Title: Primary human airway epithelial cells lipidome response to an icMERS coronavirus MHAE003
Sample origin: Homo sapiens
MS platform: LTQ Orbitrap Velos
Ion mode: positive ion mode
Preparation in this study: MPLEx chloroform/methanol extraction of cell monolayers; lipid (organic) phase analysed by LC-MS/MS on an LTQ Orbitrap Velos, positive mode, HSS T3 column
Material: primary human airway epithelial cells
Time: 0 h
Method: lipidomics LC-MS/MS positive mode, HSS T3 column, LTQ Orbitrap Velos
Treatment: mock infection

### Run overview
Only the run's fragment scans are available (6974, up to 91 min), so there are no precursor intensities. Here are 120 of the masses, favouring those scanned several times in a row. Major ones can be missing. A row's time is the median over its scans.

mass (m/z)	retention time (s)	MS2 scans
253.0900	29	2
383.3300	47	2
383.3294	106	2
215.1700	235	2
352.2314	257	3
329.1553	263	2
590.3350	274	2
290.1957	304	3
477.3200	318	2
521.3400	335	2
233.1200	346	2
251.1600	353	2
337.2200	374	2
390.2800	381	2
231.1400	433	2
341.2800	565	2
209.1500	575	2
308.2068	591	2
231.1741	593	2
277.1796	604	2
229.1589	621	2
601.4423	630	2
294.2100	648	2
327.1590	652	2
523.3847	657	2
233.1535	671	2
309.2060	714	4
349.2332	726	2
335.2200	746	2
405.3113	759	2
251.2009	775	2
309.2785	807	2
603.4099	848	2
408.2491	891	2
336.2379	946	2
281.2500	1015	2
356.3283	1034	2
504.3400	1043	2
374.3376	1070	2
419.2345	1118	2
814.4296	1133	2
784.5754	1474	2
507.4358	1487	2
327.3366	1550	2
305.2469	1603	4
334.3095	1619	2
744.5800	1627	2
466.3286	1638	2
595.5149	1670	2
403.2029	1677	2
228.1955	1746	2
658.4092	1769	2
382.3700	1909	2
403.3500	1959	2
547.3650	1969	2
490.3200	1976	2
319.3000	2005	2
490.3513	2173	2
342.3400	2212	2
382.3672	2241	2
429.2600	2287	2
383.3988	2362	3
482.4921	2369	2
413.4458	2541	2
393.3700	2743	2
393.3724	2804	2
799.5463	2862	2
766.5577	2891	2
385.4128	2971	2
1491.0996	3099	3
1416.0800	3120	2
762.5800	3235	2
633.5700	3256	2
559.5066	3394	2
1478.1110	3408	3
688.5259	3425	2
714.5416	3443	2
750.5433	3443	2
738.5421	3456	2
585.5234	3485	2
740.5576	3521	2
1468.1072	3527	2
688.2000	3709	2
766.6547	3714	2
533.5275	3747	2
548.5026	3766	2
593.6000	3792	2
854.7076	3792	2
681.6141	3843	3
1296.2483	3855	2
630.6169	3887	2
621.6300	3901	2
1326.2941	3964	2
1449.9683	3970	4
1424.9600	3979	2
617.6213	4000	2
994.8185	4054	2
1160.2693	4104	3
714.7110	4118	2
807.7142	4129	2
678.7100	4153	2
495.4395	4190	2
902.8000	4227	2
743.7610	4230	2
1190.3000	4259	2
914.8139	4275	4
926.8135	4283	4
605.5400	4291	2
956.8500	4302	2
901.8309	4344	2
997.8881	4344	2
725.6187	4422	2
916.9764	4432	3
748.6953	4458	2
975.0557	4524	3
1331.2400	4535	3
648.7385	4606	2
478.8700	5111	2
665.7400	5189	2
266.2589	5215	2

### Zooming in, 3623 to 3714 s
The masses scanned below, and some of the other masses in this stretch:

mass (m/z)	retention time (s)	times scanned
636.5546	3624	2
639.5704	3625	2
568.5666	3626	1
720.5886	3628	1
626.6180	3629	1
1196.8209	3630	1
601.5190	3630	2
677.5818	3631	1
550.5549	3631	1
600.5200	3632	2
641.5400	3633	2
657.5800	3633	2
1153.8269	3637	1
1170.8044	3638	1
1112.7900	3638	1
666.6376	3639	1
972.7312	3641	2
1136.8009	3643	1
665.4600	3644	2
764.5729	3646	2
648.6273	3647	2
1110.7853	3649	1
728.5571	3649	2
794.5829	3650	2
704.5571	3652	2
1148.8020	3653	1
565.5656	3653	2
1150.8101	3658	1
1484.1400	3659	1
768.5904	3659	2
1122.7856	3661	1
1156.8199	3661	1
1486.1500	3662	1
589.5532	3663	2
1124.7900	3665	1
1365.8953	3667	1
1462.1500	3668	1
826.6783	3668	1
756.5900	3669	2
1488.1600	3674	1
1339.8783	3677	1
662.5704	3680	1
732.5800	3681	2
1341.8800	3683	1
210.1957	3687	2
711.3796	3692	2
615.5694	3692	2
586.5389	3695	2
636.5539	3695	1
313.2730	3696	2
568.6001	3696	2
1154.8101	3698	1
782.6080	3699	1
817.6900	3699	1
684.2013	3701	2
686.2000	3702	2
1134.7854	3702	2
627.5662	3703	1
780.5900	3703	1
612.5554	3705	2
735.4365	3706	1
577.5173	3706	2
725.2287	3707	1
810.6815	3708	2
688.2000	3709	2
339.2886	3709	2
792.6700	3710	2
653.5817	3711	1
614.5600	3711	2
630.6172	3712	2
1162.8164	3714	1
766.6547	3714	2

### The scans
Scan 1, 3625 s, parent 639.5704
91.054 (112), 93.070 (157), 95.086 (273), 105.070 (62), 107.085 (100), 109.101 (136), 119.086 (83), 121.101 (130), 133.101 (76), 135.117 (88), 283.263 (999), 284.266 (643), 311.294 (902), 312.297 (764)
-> Likely inorganic or metal-containing ion. A better scan would help confirm this.

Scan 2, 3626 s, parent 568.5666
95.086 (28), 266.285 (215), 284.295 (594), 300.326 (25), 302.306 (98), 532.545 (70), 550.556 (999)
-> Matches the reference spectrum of Cer 36:0;O2: C36H73NO3, ion [M+H]+.
Annotated peaks: 550.556 C36H72NO2+ (loss of H2O); 532.545 C36H70NO+ (loss of 2 H2O); 302.306 C18H40NO2+; 284.295 C18H38NO+; 266.285 C18H36N+; 95.086 C7H11+

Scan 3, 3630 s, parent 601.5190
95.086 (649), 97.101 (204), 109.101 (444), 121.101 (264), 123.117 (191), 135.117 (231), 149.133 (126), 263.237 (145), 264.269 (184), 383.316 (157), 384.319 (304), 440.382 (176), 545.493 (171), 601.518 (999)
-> C39H69O4+; most likely C39H70O5 as [M+H-H2O]+. No structure assigned.
Annotated peaks: 601.518 precursor; 545.493 C36H65O3+ (loss of C3H4O); 383.316 C23H43O4+; 263.237 C18H31O+; 149.133 C11H17+; 135.117 C10H15+; 123.117 C9H15+; 121.101 C9H13+; 109.101 C8H13+; 97.101 C7H13+; 95.086 C7H11+

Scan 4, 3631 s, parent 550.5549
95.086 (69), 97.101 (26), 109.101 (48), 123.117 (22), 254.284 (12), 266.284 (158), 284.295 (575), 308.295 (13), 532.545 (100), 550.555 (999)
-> Elutes with scan 2, and together they fit one molecule, C36H73NO3, as [M+H]+ there and [M+H-H2O]+ here. That would make the ion C36H72NO2+.
Annotated peaks: 550.555 precursor; 532.545 C36H70NO+ (loss of H2O); 284.295 C18H38NO+; 266.284 C18H36N+; 109.101 C8H13+; 97.101 C7H13+; 95.086 C7H11+

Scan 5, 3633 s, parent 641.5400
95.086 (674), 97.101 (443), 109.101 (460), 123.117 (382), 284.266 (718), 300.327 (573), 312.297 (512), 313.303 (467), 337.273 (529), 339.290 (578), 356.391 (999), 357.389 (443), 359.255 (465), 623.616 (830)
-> Best ion formula, uncertain: C37H73N2O6+. Another ion of the same compound would help confirm this.
Annotated peaks: 359.255 C18H35N2O5+; 356.391 C23H50NO+; 339.290 C21H39O3+; 337.273 C21H37O3+; 300.327 C19H42NO+; 123.117 C9H15+; 109.101 C8H13+; 97.101 C7H13+; 95.086 C7H11+

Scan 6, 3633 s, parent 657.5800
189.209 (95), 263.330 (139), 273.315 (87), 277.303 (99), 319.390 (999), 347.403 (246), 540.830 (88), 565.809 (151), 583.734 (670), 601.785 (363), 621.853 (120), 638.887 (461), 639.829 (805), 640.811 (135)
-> Ion formula C43H77O4+; adduct and structure open. A better scan would help confirm this.

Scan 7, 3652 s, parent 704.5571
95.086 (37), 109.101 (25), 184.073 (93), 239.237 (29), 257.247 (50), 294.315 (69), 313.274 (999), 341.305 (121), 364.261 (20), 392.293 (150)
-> Lipid PE O-34:1 (C39H78NO7P, [M+H]+), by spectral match.
Annotated peaks: 392.293 C20H43NO4P+; 364.261 C18H39NO4P+; 341.305 C21H41O3+; 313.274 C19H37O3+; 294.315 C20H40N+; 257.247 C16H33O2+; 239.237 C16H31O+; 184.073 C5H15NO4P+; 109.101 C8H13+; 95.086 C7H11+

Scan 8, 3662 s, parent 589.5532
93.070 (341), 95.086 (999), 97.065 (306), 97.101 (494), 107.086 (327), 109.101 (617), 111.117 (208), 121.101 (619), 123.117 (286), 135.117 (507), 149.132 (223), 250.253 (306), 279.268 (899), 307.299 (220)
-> Ion formula C39H73O3+; adduct and structure open.
Annotated peaks: 307.299 C21H39O+; 279.268 C19H35O+; 149.132 C11H17+; 135.117 C10H15+; 123.117 C9H15+; 121.101 C9H13+; 111.117 C8H15+; 109.101 C8H13+; 107.086 C8H11+; 97.101 C7H13+; 97.065 C6H9O+; 95.086 C7H11+; 93.070 C7H9+

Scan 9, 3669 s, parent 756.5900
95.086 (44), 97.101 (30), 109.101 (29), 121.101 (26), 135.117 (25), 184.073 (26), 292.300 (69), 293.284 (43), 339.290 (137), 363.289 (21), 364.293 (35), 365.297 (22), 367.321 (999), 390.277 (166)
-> Ion formula C43H83NO7P+; adduct and structure open.
Annotated peaks: 367.321 C23H43O3+; 339.290 C21H39O3+; 293.284 C20H37O+; 292.300 C20H38N+; 95.086 C7H11+

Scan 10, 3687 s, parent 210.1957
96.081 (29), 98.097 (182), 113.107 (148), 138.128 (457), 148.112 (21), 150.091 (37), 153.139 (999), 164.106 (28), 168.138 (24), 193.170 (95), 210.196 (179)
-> C12H24N3+; most likely C12H23N3 as [M+H]+. No structure assigned.
Annotated peaks: 210.196 precursor; 193.170 C12H21N2+ (loss of NH3); 153.139 C9H17N2+ (loss of C3H7N); 138.128 C9H16N+ (loss of C3H8N2); 113.107 C6H13N2+ (loss of C6H11N); 98.097 C6H12N+ (loss of C6H12N2)

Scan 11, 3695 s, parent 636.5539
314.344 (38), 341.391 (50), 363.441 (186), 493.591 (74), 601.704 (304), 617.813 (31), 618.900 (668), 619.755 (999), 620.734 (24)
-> Best ion formula, uncertain: C39H74NO5+. A better scan would help confirm this.

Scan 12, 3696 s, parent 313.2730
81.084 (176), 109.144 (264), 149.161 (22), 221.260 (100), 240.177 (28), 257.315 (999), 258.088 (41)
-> Ion formula C19H37O3+; adduct and structure open. A better scan would help confirm this. Much of the strong signal is not assigned to this ion.

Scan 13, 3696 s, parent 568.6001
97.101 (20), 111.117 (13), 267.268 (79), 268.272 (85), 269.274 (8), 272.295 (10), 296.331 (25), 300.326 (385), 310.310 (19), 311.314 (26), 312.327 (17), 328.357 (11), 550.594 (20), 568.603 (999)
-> Likely inorganic or metal-containing ion. A better scan would help confirm this.

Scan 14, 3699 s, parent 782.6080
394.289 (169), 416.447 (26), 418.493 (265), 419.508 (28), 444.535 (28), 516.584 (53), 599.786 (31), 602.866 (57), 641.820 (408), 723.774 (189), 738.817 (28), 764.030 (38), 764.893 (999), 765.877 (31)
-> Best ion formula, uncertain: C45H85NO7P+. A better scan would help confirm this. Much of the strong signal is not assigned to this ion.

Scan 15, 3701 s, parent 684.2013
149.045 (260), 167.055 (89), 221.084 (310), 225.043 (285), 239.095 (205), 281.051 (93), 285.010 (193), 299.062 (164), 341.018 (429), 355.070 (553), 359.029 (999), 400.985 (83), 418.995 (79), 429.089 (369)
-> Likely siloxane background ion.

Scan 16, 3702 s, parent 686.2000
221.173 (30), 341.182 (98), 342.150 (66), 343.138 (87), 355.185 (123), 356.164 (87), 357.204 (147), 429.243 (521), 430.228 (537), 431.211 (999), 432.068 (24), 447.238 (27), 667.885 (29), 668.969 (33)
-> Likely siloxane background ion. A better scan would help confirm this.

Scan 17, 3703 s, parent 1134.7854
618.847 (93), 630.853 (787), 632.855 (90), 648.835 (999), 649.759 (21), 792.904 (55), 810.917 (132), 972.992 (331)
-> Ion formula C60H112NO18+; adduct and structure open. A better scan would help confirm this. Much of the strong signal is not assigned to this ion.

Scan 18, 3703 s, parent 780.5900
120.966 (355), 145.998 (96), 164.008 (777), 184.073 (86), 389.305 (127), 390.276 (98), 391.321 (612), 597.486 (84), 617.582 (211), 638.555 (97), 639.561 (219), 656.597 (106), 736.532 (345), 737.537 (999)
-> Probably PE O-40:5, C45H82NO7P, as [M+H]+.
Annotated peaks: 737.537 C42H76NO7P+•; 736.532 C42H75NO7P+ (loss of C3H8); 656.597 C43H78NO3+ (loss of C2H5O4P); 391.321 C25H43O3+; 390.276 C20H41NO4P+; 389.305 C25H41O3+; 184.073 C5H15NO4P+

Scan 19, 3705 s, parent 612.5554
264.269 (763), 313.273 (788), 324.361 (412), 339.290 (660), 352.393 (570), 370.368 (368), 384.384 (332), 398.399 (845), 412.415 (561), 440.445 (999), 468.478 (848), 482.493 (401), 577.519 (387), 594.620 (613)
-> Ion formula C37H74NO5+; adduct and structure open. Likely class: Glycerolipids.
Annotated peaks: 577.519 C37H69O4+ (loss of H2O + NH3); 482.493 C31H64NO2+ (loss of C6H10O3); 468.478 C30H62NO2+ (loss of C7H12O3); 440.445 C28H58NO2+ (loss of C9H16O3); 412.415 C26H54NO2+; 398.399 C25H52NO2+; 384.384 C24H50NO2+; 370.368 C23H48NO2+; 352.393 C24H50N+; 339.290 C21H39O3+; 324.361 C22H46N+; 313.273 C19H37O3+; 264.269 C18H34N+

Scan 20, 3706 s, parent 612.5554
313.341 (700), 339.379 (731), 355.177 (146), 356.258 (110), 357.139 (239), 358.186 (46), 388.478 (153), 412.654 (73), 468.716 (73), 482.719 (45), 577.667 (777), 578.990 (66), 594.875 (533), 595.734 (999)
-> Best ion formula, uncertain: C37H74NO5+. Much of the strong signal is not assigned to this ion.

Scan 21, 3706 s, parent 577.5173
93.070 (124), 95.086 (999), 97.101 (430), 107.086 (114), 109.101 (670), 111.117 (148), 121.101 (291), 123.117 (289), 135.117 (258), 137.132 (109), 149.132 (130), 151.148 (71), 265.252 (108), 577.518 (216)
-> Ion formula C37H69O4+; adduct and structure open.
Annotated peaks: 577.518 precursor; 265.252 C18H33O+; 151.148 C11H19+; 149.132 C11H17+; 137.132 C10H17+; 135.117 C10H15+; 123.117 C9H15+; 121.101 C9H13+; 111.117 C8H15+; 109.101 C8H13+; 107.086 C8H11+; 97.101 C7H13+; 95.086 C7H11+; 93.070 C7H9+

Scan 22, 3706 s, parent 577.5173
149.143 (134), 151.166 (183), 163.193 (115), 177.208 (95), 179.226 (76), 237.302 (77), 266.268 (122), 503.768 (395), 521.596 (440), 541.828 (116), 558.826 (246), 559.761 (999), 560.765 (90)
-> Ion formula C37H69O4+; adduct and structure open. A better scan would help confirm this.

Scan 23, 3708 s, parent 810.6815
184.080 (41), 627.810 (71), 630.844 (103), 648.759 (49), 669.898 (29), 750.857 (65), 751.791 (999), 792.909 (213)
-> Best ion formula, uncertain: C48H92NO8+. Another ion of the same compound would help confirm this. Much of the strong signal is not assigned to this ion.

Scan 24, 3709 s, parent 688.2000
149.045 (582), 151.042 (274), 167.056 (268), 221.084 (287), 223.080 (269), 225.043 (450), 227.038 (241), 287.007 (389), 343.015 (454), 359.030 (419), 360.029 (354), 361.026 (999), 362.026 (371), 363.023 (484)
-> No annotation.

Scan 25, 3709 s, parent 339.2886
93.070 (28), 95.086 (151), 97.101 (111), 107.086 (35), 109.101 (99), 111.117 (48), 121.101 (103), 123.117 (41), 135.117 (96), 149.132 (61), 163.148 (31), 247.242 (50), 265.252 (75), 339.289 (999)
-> Ion formula C21H39O3+; adduct and structure open.
Annotated peaks: 339.289 precursor; 265.252 C18H33O+ (loss of C3H6O2); 247.242 C18H31+ (loss of C3H8O3); 163.148 C12H19+ (loss of C9H20O3); 149.132 C11H17+ (loss of C10H22O3); 135.117 C10H15+; 123.117 C9H15+; 121.101 C9H13+; 111.117 C8H15+; 109.101 C8H13+; 107.086 C8H11+; 97.101 C7H13+; 95.086 C7H11+; 93.070 C7H9+

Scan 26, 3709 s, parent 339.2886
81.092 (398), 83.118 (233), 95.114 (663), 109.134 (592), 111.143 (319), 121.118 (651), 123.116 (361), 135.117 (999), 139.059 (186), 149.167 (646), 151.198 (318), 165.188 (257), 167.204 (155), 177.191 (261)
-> Best ion formula, uncertain: C21H39O3+.

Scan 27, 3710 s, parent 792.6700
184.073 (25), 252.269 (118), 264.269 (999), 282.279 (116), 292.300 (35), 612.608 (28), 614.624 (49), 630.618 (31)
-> Probably HexCer 42:2;O2, C48H91NO8, as [M+H-H2O]+.
Annotated peaks: 614.624 C42H80NO+ (loss of C6H10O6); 282.279 C18H36NO+; 264.269 C18H34N+; 252.269 C17H34N+

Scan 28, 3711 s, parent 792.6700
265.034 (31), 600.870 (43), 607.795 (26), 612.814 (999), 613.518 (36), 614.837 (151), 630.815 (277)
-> Ion formula C48H90NO7+; adduct and structure open. A better scan would help confirm this. Much of the strong signal is not assigned to this ion.

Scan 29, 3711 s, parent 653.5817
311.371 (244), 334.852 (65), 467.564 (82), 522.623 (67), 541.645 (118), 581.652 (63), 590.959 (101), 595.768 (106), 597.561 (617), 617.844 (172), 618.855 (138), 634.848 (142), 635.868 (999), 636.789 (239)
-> Likely inorganic or metal-containing ion.

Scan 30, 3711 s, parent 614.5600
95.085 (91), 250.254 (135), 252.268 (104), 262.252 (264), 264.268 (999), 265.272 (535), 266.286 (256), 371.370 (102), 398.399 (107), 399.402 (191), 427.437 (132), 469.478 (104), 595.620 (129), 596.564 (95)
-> Fragments with one fitting formula: 95.085 C7H11+.

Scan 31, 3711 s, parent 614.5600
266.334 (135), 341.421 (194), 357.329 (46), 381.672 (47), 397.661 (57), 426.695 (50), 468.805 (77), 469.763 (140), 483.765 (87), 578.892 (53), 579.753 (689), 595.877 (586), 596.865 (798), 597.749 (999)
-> Likely inorganic or metal-containing ion.

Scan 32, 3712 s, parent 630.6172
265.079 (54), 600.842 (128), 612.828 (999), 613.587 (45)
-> Ion formula C42H80NO2+; adduct and structure open. A better scan would help confirm this. Much of the strong signal is not assigned to this ion.

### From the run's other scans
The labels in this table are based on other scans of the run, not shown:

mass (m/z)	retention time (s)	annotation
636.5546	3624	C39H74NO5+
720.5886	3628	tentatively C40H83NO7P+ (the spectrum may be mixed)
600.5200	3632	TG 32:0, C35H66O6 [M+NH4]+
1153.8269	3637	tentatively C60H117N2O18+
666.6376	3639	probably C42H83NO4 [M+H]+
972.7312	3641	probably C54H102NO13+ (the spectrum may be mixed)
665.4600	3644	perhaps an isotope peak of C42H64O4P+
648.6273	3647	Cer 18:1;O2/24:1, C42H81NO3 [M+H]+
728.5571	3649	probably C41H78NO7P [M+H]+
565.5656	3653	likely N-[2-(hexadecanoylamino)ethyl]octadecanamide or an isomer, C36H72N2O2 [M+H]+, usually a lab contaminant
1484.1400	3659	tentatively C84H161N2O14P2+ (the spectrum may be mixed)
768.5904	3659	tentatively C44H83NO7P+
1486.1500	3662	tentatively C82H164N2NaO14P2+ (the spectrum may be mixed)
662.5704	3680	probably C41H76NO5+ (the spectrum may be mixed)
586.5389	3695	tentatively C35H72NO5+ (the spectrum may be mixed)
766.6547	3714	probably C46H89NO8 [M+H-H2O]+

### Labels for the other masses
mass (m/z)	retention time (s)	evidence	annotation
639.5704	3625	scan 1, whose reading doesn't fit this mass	unlabelled
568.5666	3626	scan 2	putatively Cer 36:0;O2, C36H73NO3 [M+H]+
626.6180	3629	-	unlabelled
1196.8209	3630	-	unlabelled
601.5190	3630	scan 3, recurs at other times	probably C39H70O5 [M+H-H2O]+ (perhaps background, or a peak's tail)
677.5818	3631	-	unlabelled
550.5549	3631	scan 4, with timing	probably [M+H-H2O]+ of the molecule that gives 568.5666 (putatively Cer 36:0;O2)
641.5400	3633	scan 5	tentatively C37H73N2O6+
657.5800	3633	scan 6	probably C43H77O4+
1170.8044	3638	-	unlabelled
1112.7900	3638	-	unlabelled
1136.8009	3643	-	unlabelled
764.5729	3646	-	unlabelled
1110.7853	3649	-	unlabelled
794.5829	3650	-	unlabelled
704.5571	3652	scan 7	putatively PE O-34:1, C39H78NO7P [M+H]+
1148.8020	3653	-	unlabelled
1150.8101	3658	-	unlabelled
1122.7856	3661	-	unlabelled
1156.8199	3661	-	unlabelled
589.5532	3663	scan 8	C39H73O3+
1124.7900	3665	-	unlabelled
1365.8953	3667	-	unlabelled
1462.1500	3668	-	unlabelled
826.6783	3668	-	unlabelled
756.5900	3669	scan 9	C43H83NO7P+
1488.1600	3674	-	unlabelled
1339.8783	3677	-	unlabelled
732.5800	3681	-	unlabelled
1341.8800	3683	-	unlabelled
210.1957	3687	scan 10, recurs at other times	probably C12H23N3 [M+H]+ (perhaps background, or a peak's tail)
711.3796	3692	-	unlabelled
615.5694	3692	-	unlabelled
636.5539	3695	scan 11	tentatively C39H74NO5+
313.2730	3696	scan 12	probably C19H37O3+ (the spectrum may be mixed)
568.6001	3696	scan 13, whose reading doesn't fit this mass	unlabelled
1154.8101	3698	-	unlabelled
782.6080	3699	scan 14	tentatively C45H85NO7P+ (the spectrum may be mixed)
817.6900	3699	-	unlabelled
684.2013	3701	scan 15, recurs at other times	probably a siloxane background ion (perhaps background, or a peak's tail)
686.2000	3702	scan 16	probably a siloxane background ion
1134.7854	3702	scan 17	probably C60H112NO18+ (the spectrum may be mixed)
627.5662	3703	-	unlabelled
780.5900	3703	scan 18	likely PE O-40:5, C45H82NO7P [M+H]+
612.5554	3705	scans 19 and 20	C37H74NO5+
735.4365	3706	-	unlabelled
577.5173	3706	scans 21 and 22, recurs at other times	C37H69O4+ (perhaps background, or a peak's tail)
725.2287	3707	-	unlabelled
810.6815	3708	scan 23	tentatively C48H92NO8+ (the spectrum may be mixed)
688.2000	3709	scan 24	unlabelled
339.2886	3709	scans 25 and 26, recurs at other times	C21H39O3+ (perhaps background, or a peak's tail)
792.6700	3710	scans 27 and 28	likely HexCer 42:2;O2, C48H91NO8 [M+H-H2O]+
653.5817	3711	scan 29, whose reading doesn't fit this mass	unlabelled
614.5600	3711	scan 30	unlabelled
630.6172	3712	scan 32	probably C42H80NO2+ (the spectrum may be mixed)
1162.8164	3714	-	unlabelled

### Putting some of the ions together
- At 3626 s, 2 masses probably come from one molecule, putatively Cer 36:0;O2 (C36H73NO3): 568.5666 [M+H]+ and 550.5549 [M+H-H2O]+.